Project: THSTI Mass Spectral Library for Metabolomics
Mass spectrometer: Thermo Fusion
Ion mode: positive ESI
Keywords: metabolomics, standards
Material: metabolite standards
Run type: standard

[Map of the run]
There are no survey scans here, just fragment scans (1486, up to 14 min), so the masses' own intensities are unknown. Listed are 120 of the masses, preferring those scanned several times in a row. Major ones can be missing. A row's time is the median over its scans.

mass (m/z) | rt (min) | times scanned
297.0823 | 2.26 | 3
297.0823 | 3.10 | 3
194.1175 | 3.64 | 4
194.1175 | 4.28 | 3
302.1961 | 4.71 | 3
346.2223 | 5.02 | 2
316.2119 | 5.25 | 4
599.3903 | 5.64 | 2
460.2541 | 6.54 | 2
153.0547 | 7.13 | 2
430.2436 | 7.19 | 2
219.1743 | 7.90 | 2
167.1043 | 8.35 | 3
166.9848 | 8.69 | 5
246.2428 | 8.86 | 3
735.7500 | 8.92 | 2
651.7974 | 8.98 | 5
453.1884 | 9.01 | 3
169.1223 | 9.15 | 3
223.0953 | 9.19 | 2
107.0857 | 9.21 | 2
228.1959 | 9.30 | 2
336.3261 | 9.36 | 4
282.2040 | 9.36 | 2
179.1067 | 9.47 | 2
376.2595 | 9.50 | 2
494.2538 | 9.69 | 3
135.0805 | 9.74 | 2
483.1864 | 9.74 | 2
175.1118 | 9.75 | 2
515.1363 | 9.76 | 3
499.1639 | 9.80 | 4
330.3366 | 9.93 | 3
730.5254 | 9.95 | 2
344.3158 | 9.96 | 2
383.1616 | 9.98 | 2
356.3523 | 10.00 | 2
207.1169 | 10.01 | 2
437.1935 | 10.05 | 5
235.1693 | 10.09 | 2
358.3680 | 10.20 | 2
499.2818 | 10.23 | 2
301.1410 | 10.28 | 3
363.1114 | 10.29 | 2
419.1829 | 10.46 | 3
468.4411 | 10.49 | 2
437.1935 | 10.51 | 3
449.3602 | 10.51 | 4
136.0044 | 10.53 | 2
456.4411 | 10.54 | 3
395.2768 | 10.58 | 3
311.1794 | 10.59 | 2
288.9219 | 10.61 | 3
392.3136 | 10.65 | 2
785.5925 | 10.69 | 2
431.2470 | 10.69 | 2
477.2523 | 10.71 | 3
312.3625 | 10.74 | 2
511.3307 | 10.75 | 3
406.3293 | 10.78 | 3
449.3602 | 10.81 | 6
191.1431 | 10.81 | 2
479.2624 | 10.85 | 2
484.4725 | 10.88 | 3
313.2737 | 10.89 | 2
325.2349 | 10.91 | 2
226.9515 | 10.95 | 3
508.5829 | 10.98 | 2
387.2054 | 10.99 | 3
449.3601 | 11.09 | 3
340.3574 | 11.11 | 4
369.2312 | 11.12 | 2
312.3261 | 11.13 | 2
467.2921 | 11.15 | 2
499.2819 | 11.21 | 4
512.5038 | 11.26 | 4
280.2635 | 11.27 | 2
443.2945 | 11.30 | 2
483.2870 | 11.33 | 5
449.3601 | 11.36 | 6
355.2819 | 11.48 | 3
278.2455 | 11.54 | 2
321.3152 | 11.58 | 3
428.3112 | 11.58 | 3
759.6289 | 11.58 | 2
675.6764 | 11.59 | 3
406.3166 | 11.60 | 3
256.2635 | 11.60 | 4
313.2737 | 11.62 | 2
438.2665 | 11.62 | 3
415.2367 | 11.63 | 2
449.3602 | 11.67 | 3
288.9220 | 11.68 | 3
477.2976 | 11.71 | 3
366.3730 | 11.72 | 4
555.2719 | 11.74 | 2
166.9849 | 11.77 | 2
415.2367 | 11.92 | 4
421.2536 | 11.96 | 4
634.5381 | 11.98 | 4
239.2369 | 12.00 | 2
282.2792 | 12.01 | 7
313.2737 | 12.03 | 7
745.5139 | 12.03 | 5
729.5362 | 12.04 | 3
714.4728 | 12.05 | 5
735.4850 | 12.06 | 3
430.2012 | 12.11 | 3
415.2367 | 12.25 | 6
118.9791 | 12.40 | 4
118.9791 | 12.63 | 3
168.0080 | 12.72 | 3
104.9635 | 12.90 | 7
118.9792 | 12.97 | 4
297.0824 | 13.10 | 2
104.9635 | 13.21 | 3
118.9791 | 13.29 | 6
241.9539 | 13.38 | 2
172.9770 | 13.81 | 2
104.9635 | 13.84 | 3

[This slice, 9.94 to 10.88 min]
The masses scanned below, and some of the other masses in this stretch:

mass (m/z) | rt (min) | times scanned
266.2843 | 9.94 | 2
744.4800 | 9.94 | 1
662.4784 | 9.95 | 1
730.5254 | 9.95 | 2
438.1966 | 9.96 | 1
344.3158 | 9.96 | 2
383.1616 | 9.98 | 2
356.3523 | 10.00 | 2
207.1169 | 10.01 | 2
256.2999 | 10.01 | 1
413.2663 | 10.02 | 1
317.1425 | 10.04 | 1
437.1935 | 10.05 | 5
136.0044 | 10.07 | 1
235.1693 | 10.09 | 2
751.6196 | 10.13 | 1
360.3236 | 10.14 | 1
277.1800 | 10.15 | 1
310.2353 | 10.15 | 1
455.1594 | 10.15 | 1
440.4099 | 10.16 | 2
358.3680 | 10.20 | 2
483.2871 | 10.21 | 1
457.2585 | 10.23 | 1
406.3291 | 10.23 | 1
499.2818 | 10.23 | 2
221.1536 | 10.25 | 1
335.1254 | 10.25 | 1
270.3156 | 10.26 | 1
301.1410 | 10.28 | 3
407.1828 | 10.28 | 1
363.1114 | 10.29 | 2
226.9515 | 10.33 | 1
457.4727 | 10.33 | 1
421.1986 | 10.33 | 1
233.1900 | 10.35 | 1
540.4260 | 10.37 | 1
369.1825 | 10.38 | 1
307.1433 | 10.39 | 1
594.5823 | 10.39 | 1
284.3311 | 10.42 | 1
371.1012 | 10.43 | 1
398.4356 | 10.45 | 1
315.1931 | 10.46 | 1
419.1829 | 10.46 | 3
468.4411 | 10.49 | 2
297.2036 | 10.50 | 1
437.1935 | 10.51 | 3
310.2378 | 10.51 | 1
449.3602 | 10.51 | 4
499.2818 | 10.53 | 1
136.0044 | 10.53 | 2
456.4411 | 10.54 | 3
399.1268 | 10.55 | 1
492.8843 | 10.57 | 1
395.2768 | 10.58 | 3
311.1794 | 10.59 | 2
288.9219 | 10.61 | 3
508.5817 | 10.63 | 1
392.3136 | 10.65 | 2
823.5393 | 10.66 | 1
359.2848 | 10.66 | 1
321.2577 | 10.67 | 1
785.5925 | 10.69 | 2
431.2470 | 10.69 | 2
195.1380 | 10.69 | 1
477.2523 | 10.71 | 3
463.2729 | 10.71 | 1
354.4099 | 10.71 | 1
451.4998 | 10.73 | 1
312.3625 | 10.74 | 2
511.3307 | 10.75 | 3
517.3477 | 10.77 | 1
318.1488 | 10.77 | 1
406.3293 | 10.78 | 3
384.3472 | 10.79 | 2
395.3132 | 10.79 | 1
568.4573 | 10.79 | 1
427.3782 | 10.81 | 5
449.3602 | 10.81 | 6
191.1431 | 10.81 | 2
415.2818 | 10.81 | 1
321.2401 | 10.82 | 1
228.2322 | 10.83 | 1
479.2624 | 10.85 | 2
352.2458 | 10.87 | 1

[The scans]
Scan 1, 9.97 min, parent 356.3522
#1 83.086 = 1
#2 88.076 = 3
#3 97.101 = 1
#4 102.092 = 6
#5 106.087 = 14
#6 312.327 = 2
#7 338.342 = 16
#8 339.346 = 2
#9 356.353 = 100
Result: Composition C22H46NO2+; not identified further.
Annotated peaks: 83.086: C6H11+ | 88.076: C4H10NO+ | 97.101: C7H13+ | 102.092: C5H12NO+ | 106.087: C4H12NO2+ | 312.327: C20H42NO+ (C2H4O lost) | 338.342: C22H44NO+ (H2O lost) | 356.353: C22H46NO2+ (precursor)
Candidates, with the chance of each: n-oleyldiethanolamine, CCCCCCCCC=CCCCCCCCCN(CCO)CCO as [M+H]+: 0.49 | 16-cyclohexylhexadecanoic acid, O=C(O)CCCCCCCCCCCCCCCC1CCCCC1 as [M+NH4]+: 0.14 | not listed: 0.37

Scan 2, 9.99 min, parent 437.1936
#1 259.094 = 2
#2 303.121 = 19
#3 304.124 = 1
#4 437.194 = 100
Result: Ion C24H30NaO6+, likely [M+Na]+ of C24H30O6; structure open.
Annotated peaks: 259.094: C13H16NaO4+ | 303.121: C15H20NaO5+ | 437.194: C24H30NaO6+ (precursor)
Candidates for C24H30O6 [M+Na]+, with the chance of each: Dimethyldibenzylidene sorbitol, Cc1ccc(C2OC3COC(c4ccc(C)c(C)c4)OC3C(C(O)CO)O2)cc1C: 0.23 | CCc1ccc(C2OC3COC(c4ccc(CC)cc4)OC3C(C(O)CO)O2)cc1: 0.05 | Cc1ccc(C2OC3COC(c4ccc(C)cc4C)OC3C(C(O)CO)O2)c(C)c1: 0.05 | Cc1ccc(C2OCC(C3OC(c4ccc(C)c(C)c4)OC3C(O)CO)O2)cc1C: 0.04 | not listed: 0.63

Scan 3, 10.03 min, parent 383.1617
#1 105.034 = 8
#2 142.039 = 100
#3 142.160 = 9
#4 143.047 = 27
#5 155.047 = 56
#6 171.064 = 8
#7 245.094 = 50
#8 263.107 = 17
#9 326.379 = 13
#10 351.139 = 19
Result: Ion C24H24NaO3+, likely [M+Na]+ of C24H24O3; structure open.
Annotated peaks: 105.034: C7H5O+ | 142.039: C8H7NaO+• | 143.047: C8H8NaO+ | 155.047: C9H8NaO+ | 245.094: C16H14NaO+ | 263.107: C18H15O2+

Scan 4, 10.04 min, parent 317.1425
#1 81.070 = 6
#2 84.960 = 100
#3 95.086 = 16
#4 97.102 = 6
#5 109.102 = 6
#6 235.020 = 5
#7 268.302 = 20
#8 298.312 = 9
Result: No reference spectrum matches. No confident formula. Low-mass fragments fit 109.102 C8H13+, 97.102 C7H13+, 81.070 C6H9+.

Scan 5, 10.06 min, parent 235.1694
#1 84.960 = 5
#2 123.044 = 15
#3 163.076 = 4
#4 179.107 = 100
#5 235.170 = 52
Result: C15H22O2, seen as [M+H]+; assigned to 3,5-Ditert-butyl-4-hydroxybenzaldehyde, CC(C)(C)c1cc(C=O)cc(C(C)(C)C)c1O.
Annotated peaks: 123.044: C7H7O2+ | 163.076: C10H11O2+ (C5H12 lost) | 179.107: C11H15O2+ (C4H8 lost) | 235.170: C15H23O2+ (precursor)
Candidates for C15H22O2 [M+H]+, with the chance of each: 3,5-Ditert-butyl-4-hydroxybenzaldehyde, CC(C)(C)c1cc(C=O)cc(C(C)(C)C)c1O: 0.91 | 3,5-Di-tert-butylsalicylaldehyde, CC(C)(C)c1cc(C=O)c(O)c(C(C)(C)C)c1: 0.05 | not listed: 0.04

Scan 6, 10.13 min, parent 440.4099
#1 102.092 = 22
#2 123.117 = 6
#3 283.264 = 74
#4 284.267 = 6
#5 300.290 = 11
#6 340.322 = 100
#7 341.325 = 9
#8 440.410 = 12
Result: Ion C27H54NO3+, likely [M+H]+ of C27H53NO3; structure open.
Annotated peaks: 102.092: C5H12NO+ | 123.117: C9H15+ | 283.264: C18H35O2+ | 300.290: C18H38NO2+ | 340.322: C21H42NO2+ | 440.410: C27H54NO3+ (precursor)
Candidates for C27H53NO3 [M+H]+, with the chance of each: CCCCCCCCCCCCCCCC(=O)OCCN1C(C)(C)CC(O)CC1(C)C (in silico): 0.20 | not listed: 0.80

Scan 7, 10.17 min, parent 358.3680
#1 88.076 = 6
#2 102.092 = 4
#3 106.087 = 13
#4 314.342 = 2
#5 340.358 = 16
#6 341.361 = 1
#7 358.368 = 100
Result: Composition C22H48NO2+; not identified further.
Annotated peaks: 314.342: C20H44NO+ (C2H4O lost) | 340.358: C22H46NO+ (H2O lost) | 358.368: C22H48NO2+ (precursor)

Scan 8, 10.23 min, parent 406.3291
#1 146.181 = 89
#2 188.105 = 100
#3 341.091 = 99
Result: Composition C23H45NNaO3+; not identified further. This ion alone may not settle the call.

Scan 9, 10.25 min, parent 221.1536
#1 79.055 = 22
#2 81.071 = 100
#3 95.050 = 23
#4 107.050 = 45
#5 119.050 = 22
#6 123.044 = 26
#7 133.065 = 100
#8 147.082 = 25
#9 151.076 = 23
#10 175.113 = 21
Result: Ion C14H21O2+, likely [M+H]+ of C14H20O2; structure open.
Annotated peaks: 79.055: C6H7+ | 81.071: C6H9+ | 95.050: C6H7O+ | 107.050: C7H7O+ | 119.050: C8H7O+ | 123.044: C7H7O2+ (C7H14 lost) | 133.065: C9H9O+ (C5H12O lost) | 147.082: C10H11O+ (C4H10O lost) | 151.076: C9H11O2+ (C5H10 lost) | 175.113: C12H15O+ (C2H6O lost)
Candidates for C14H20O2 [M+H]+, with the chance of each: 1-(2-ethoxyphenyl)-4-methylpentan-1-one, CCOc1ccccc1C(=O)CCC(C)C: 0.08 | 1-(4-ethoxyphenyl)-4-methylpentan-1-one, CCOc1ccc(C(=O)CCC(C)C)cc1: 0.08 | not listed: 0.84

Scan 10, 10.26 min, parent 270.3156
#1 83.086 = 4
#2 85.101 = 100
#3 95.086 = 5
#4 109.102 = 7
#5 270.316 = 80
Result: Composition C18H40N+; not identified further.
Annotated peaks: 83.086: C6H11+ | 85.101: C6H13+ | 270.316: C18H40N+ (precursor)

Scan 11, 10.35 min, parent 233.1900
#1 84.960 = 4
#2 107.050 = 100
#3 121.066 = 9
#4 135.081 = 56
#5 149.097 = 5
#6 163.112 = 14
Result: Composition C16H25O+; not identified further.
Annotated peaks: 107.050: C7H7O+ | 121.066: C8H9O+ | 135.081: C9H11O+ (C7H14 lost) | 149.097: C10H13O+ (C6H12 lost) | 163.112: C11H15O+ (C5H10 lost)

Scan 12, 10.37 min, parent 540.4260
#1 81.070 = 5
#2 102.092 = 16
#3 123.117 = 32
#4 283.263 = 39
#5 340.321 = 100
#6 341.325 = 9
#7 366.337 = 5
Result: Composition C31H58NO6+; not identified further.
Annotated peaks: 81.070: C6H9+ | 102.092: C5H12NO+ | 123.117: C9H15+ | 283.263: C18H35O2+ | 340.321: C21H42NO2+ | 366.337: C23H44NO2+

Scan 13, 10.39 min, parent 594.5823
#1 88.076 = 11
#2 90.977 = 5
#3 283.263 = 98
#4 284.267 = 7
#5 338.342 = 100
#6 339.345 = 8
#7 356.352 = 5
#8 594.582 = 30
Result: Composition C38H76NO3+; not identified further.
Annotated peaks: 88.076: C4H10NO+ | 283.263: C18H35O2+ | 338.342: C22H44NO+ | 594.582: C38H76NO3+ (precursor)

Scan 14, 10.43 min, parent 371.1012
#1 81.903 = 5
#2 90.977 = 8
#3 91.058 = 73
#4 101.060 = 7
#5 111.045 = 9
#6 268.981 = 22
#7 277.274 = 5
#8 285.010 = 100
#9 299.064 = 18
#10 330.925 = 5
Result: Likely siloxane background ion.

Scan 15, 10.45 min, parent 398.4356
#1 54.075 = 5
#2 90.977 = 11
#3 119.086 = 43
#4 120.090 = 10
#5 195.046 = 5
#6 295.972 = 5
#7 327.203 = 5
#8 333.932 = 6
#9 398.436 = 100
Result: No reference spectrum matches. Candidate ion formulas, none certain: C26H56NO+ 0.14. Low-mass fragments fit 119.086 C9H11+.

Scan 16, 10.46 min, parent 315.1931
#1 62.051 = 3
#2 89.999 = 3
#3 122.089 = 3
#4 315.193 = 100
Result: Composition C18H28NaO3+; not identified further. This ion alone may not settle the call.

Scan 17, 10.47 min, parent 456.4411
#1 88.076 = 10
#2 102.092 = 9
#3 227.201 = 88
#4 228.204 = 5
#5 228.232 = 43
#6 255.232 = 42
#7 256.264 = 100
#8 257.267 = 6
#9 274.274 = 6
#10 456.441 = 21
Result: Ion formula probably C28H58NO3+.
Annotated peaks: 88.076: C4H10NO+ | 102.092: C5H12NO+ | 227.201: C14H27O2+ | 228.232: C14H30NO+ | 255.232: C16H31O2+ | 256.264: C16H34NO+ | 274.274: C16H36NO2+ | 456.441: C28H58NO3+ (precursor)

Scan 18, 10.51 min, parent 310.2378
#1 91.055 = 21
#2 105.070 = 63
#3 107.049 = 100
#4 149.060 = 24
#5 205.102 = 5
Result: Composition C18H32NO3+; not identified further.
Annotated peaks: 91.055: C7H7+ | 105.070: C8H9+ | 107.049: C7H7O+ | 149.060: C9H9O2+

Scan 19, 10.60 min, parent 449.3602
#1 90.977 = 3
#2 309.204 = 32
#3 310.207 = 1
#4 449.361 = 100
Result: Ion C26H50NaO4+, likely [M+Na]+ of C26H50O4; structure open.
Annotated peaks: 309.204: C16H30NaO4+ | 449.361: C26H50NaO4+ (precursor)
Candidates for C26H50O4 [M+Na]+, with the chance of each: bis(8-methylnonyl) hexanedioate, CC(C)CCCCCCCOC(=O)CCCCC(=O)OCCCCCCCC(C)C: 0.24 | bis(2-propylheptyl) hexanedioate, CCCCCC(CCC)COC(=O)CCCCC(=O)OCC(CCC)CCCCC: 0.13 | bis(2-ethyloctyl) hexanedioate, CCCCCCC(CC)COC(=O)CCCCC(=O)OCC(CC)CCCCCC: 0.05 | bis(5-methyl-2-propan-2-ylhexyl) hexanedioate, CC(C)CCC(COC(=O)CCCCC(=O)OCC(CCC(C)C)C(C)C)C(C)C: 0.04 | not listed: 0.54

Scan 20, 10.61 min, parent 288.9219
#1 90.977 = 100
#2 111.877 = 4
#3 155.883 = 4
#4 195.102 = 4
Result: Likely inorganic or metal-containing ion.

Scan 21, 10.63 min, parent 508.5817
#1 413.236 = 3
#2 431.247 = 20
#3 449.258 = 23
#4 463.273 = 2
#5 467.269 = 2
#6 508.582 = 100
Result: Ion formula probably C35H74N+.

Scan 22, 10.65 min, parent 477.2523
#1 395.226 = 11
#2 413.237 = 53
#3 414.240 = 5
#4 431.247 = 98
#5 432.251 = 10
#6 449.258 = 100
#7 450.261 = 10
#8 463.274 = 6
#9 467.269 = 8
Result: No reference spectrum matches. Candidate ion formulas, none certain: C25H38N2O5P+ 0.18; C24H37N4O4S+ 0.14. Losses from the precursor: CO to 449.258, CH2O2 to 431.247, CH2O2 + H2O to 413.237.

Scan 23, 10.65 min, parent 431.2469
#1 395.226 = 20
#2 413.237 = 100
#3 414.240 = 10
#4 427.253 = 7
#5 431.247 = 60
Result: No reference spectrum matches. No confident formula. Losses from the precursor: H2O to 413.237, 2 H2O to 395.226.

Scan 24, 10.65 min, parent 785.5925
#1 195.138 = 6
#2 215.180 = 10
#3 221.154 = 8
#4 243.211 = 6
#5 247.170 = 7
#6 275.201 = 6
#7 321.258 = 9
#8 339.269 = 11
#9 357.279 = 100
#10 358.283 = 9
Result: Composition C48H81O8+; not identified further.
Annotated peaks: 195.138: C12H19O2+ | 215.180: C16H23+ | 221.154: C14H21O2+ | 243.211: C18H27+ | 247.170: C16H23O2+ | 275.201: C18H27O2+ | 321.258: C24H33+ | 339.269: C24H35O+ | 357.279: C24H37O2+

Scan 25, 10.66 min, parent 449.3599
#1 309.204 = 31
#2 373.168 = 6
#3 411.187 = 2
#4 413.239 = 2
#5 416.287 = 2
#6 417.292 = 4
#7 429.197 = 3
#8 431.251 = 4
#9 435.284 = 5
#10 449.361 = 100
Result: Ion C26H50NaO4+, likely [M+Na]+ of C26H50O4; structure open. A better scan would help confirm this.
Annotated peaks: 309.204: C16H30NaO4+ | 449.361: C26H50NaO4+ (precursor)
Candidates for C26H50O4 [M+Na]+, with the chance of each: bis(8-methylnonyl) hexanedioate, CC(C)CCCCCCCOC(=O)CCCCC(=O)OCCCCCCCC(C)C: 0.22 | bis(2-propylheptyl) hexanedioate, CCCCCC(CCC)COC(=O)CCCCC(=O)OCC(CCC)CCCCC: 0.12 | bis(2-ethyloctyl) hexanedioate, CCCCCCC(CC)COC(=O)CCCCC(=O)OCC(CC)CCCCCC: 0.04 | bis(5-methyl-2-propan-2-ylhexyl) hexanedioate, CC(C)CCC(COC(=O)CCCCC(=O)OCC(CCC(C)C)C(C)C)C(C)C: 0.04 | not listed: 0.58

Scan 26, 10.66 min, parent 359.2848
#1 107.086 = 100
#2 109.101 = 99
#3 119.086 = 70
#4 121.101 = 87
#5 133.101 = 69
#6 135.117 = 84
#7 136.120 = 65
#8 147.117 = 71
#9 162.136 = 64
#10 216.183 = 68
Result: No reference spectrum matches. No confident formula. Low-mass fragments fit 147.117 C11H15+, 135.117 C10H15+, 133.101 C10H13+, 121.101 C9H13+, 119.086 C9H11+, 109.101 C8H13+, 107.086 C8H11+.

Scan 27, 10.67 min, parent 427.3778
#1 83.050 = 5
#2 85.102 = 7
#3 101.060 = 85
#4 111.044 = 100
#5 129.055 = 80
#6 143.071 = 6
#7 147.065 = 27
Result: Ion C26H51O4+, likely [M+H]+ of C26H50O4; structure open.
Annotated peaks: 83.050: C5H7O+ | 85.102: C6H13+ | 101.060: C5H9O2+ | 111.044: C6H7O2+ | 129.055: C6H9O3+ | 143.071: C7H11O3+ | 147.065: C6H11O4+
Candidates for C26H50O4 [M+H]+, with the chance of each: bis(8-methylnonyl) hexanedioate, CC(C)CCCCCCCOC(=O)CCCCC(=O)OCCCCCCCC(C)C: 0.21 | didecyl hexanedioate, CCCCCCCCCCOC(=O)CCCCC(=O)OCCCCCCCCCC: 0.08 | bis(5-methyl-2-propan-2-ylhexyl) hexanedioate, CC(C)CCC(COC(=O)CCCCC(=O)OCC(CCC(C)C)C(C)C)C(C)C: 0.03 | not listed: 0.68

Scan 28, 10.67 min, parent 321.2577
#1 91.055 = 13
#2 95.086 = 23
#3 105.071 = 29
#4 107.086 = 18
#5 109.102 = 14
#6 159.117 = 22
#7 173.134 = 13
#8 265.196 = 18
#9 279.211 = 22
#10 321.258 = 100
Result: Composition C24H33+; not identified further.
Annotated peaks: 91.055: C7H7+ | 95.086: C7H11+ | 105.071: C8H9+ | 107.086: C8H11+ | 109.102: C8H13+ | 159.117: C12H15+ | 173.134: C13H17+ | 265.196: C20H25+ (C4H8 lost) | 279.211: C21H27+ (C3H6 lost) | 321.258: C24H33+ (precursor)

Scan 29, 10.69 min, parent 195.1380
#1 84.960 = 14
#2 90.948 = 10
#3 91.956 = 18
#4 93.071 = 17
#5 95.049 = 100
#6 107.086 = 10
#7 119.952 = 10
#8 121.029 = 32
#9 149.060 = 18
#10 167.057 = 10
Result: Ion C12H19O2+, likely [M+H]+ of C12H18O2; structure open.
Annotated peaks: 93.071: C7H9+ | 95.049: C6H7O+ | 107.086: C8H11+ (C4H8O2 lost)

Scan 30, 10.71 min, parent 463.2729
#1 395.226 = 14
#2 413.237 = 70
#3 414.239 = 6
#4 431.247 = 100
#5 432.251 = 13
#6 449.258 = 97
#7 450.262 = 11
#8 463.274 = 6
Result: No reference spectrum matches. Candidate ion formulas, none certain: C23H43O7S+ 0.16. Losses from the precursor: CH4O to 431.247.

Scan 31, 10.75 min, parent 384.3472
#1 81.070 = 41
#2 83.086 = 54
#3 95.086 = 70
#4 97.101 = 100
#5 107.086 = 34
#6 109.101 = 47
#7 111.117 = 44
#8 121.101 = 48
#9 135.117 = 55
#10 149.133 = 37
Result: Ion C23H46NO3+, likely [M+H]+ of C23H45NO3; structure open.
Annotated peaks: 81.070: C6H9+ | 83.086: C6H11+ | 95.086: C7H11+ | 97.101: C7H13+ | 107.086: C8H11+ | 109.101: C8H13+ | 111.117: C8H15+ | 121.101: C9H13+ | 135.117: C10H15+ | 149.133: C11H17+
Candidates for C23H45NO3 [M+H]+, with the chance of each: 23-amino-23-oxotricosanoic acid, NC(=O)CCCCCCCCCCCCCCCCCCCCCC(=O)O: 0.13 | not listed: 0.87

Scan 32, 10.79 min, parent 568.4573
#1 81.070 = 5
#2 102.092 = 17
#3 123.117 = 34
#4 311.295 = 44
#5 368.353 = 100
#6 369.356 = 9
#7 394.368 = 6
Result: Composition C33H62NO6+; not identified further.
Annotated peaks: 81.070: C6H9+ | 102.092: C5H12NO+ | 123.117: C9H15+ | 311.295: C20H39O2+ | 368.353: C23H46NO2+ | 394.368: C25H48NO2+

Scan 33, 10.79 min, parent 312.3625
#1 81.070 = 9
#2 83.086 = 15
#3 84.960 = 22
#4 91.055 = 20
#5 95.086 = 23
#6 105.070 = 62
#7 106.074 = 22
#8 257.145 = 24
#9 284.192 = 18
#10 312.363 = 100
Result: Ion formula probably C21H46N+.

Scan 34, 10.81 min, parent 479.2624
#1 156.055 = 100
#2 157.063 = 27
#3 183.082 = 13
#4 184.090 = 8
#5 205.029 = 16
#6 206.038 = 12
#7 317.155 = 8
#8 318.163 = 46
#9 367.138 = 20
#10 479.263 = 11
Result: Ion formula probably C25H44NaO3S2+.
Annotated peaks: 157.063: C9H10NaO+ | 317.155: C17H26NaO2S+ | 318.163: C17H27NaO2S+• | 367.138: C17H28NaO3S2+ | 479.263: C25H44NaO3S2+ (precursor)

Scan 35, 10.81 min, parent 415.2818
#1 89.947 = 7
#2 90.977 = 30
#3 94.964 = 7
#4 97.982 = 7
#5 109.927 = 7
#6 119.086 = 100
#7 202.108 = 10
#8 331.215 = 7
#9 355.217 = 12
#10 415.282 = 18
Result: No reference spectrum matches. No confident formula. Low-mass fragments fit 119.086 C9H11+.

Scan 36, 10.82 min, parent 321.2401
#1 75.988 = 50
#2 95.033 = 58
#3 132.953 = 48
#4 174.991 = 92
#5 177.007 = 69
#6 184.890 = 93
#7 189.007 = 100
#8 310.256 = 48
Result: Composition C18H34NaO3+; not identified further. This ion alone may not settle the call. Some main peaks are unassigned, so the spectrum may be mixed.

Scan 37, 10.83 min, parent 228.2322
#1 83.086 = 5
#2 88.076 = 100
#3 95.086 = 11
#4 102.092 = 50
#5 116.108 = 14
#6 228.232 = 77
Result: [M+H]+ of C14H29NO; probably Tetradecanamide, CCCCCCCCCCCCCC(N)=O or a near isomer.
Annotated peaks: 83.086: C6H11+ | 88.076: C4H10NO+ | 95.086: C7H11+ | 102.092: C5H12NO+ | 116.108: C6H14NO+ | 228.232: C14H30NO+ (precursor)
Candidates for C14H29NO [M+H]+, with the chance of each: Tetradecanamide, CCCCCCCCCCCCCC(N)=O: 0.40 | not listed: 0.60

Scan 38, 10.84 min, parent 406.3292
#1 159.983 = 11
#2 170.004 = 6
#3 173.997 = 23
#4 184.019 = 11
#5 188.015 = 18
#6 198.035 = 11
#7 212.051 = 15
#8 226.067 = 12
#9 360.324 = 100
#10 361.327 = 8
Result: Comes out with scan 31, and the two masses fit one molecule, C23H45NO3, as [M+H]+ there and [M+Na]+ here. The ion is then C23H45NNaO3+.

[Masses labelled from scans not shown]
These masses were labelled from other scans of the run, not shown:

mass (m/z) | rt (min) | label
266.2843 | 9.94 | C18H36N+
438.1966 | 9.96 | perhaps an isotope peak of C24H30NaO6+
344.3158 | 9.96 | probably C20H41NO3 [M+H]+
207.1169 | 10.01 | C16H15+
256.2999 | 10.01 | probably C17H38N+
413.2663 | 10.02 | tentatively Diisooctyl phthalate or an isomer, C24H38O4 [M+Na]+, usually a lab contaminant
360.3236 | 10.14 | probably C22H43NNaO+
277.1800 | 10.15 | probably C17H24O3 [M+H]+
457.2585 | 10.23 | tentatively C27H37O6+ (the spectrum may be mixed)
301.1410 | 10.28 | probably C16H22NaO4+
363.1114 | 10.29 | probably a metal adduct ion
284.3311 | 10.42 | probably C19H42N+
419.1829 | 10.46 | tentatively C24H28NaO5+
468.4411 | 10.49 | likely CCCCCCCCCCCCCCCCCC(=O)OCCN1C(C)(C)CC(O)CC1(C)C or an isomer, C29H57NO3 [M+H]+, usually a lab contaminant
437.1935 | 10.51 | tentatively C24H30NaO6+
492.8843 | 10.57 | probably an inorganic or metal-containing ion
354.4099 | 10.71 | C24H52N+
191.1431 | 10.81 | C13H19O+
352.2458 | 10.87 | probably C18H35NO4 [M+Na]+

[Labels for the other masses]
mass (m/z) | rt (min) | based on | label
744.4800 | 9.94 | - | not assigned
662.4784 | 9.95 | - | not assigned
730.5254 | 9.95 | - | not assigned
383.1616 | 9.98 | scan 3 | probably C24H24O3 [M+Na]+
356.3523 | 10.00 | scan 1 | C22H46NO2+
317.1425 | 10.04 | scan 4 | not assigned
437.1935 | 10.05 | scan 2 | probably C24H30O6 [M+Na]+
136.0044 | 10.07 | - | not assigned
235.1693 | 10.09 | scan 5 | 3,5-Ditert-butyl-4-hydroxybenzaldehyde, C15H22O2 [M+H]+, usually a lab contaminant
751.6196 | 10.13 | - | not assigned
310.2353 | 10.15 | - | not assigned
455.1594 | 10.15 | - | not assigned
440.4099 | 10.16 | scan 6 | probably C27H53NO3 [M+H]+
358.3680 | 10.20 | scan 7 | C22H48NO2+
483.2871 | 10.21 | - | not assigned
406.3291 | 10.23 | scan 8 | probably C23H45NNaO3+
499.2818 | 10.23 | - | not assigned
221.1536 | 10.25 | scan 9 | probably C14H20O2 [M+H]+
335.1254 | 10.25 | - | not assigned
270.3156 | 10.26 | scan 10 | C18H40N+
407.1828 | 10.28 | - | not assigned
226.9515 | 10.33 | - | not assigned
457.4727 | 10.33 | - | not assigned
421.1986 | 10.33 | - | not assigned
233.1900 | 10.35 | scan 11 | C16H25O+
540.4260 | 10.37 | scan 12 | C31H58NO6+
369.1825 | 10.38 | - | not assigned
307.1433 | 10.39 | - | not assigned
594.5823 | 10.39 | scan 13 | C38H76NO3+
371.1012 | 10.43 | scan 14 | probably a siloxane background ion
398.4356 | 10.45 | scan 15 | not assigned
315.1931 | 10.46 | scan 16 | probably C18H28NaO3+
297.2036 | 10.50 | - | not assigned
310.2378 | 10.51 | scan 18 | C18H32NO3+
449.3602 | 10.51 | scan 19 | probably C26H50O4 [M+Na]+
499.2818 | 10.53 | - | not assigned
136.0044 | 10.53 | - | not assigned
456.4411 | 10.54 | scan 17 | tentatively C28H58NO3+
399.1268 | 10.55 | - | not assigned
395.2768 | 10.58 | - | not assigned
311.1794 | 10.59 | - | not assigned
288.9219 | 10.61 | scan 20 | probably an inorganic or metal-containing ion
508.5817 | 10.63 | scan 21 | tentatively C35H74N+
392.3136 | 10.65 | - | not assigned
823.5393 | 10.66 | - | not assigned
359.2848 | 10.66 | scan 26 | not assigned
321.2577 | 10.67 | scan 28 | C24H33+
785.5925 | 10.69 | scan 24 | C48H81O8+
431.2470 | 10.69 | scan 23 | not assigned
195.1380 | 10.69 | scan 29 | probably C12H18O2 [M+H]+
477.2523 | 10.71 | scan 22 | not assigned
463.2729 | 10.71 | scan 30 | not assigned
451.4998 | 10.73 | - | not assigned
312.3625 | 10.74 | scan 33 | tentatively C21H46N+
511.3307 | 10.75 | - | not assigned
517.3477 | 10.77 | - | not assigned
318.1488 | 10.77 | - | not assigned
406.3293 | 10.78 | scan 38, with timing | probably [M+Na]+ of the molecule that gives 384.3472 (C23H45NO3)
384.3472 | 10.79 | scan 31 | probably C23H45NO3 [M+H]+
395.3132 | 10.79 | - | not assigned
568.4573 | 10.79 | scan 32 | C33H62NO6+
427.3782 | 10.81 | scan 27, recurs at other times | probably C26H50O4 [M+H]+ (perhaps background, or a peak's tail)
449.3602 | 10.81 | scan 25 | probably C26H50O4 [M+Na]+
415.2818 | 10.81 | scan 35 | not assigned
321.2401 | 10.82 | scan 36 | probably C18H34NaO3+ (the spectrum may be mixed)
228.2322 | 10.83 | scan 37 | likely Tetradecanamide or an isomer, C14H29NO [M+H]+, usually a lab contaminant
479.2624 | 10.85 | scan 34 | tentatively C25H44NaO3S2+

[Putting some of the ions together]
- At 10.79 min, 2 masses probably come from one molecule, C23H45NO3: 384.3472 [M+H]+ and 406.3293 [M+Na]+.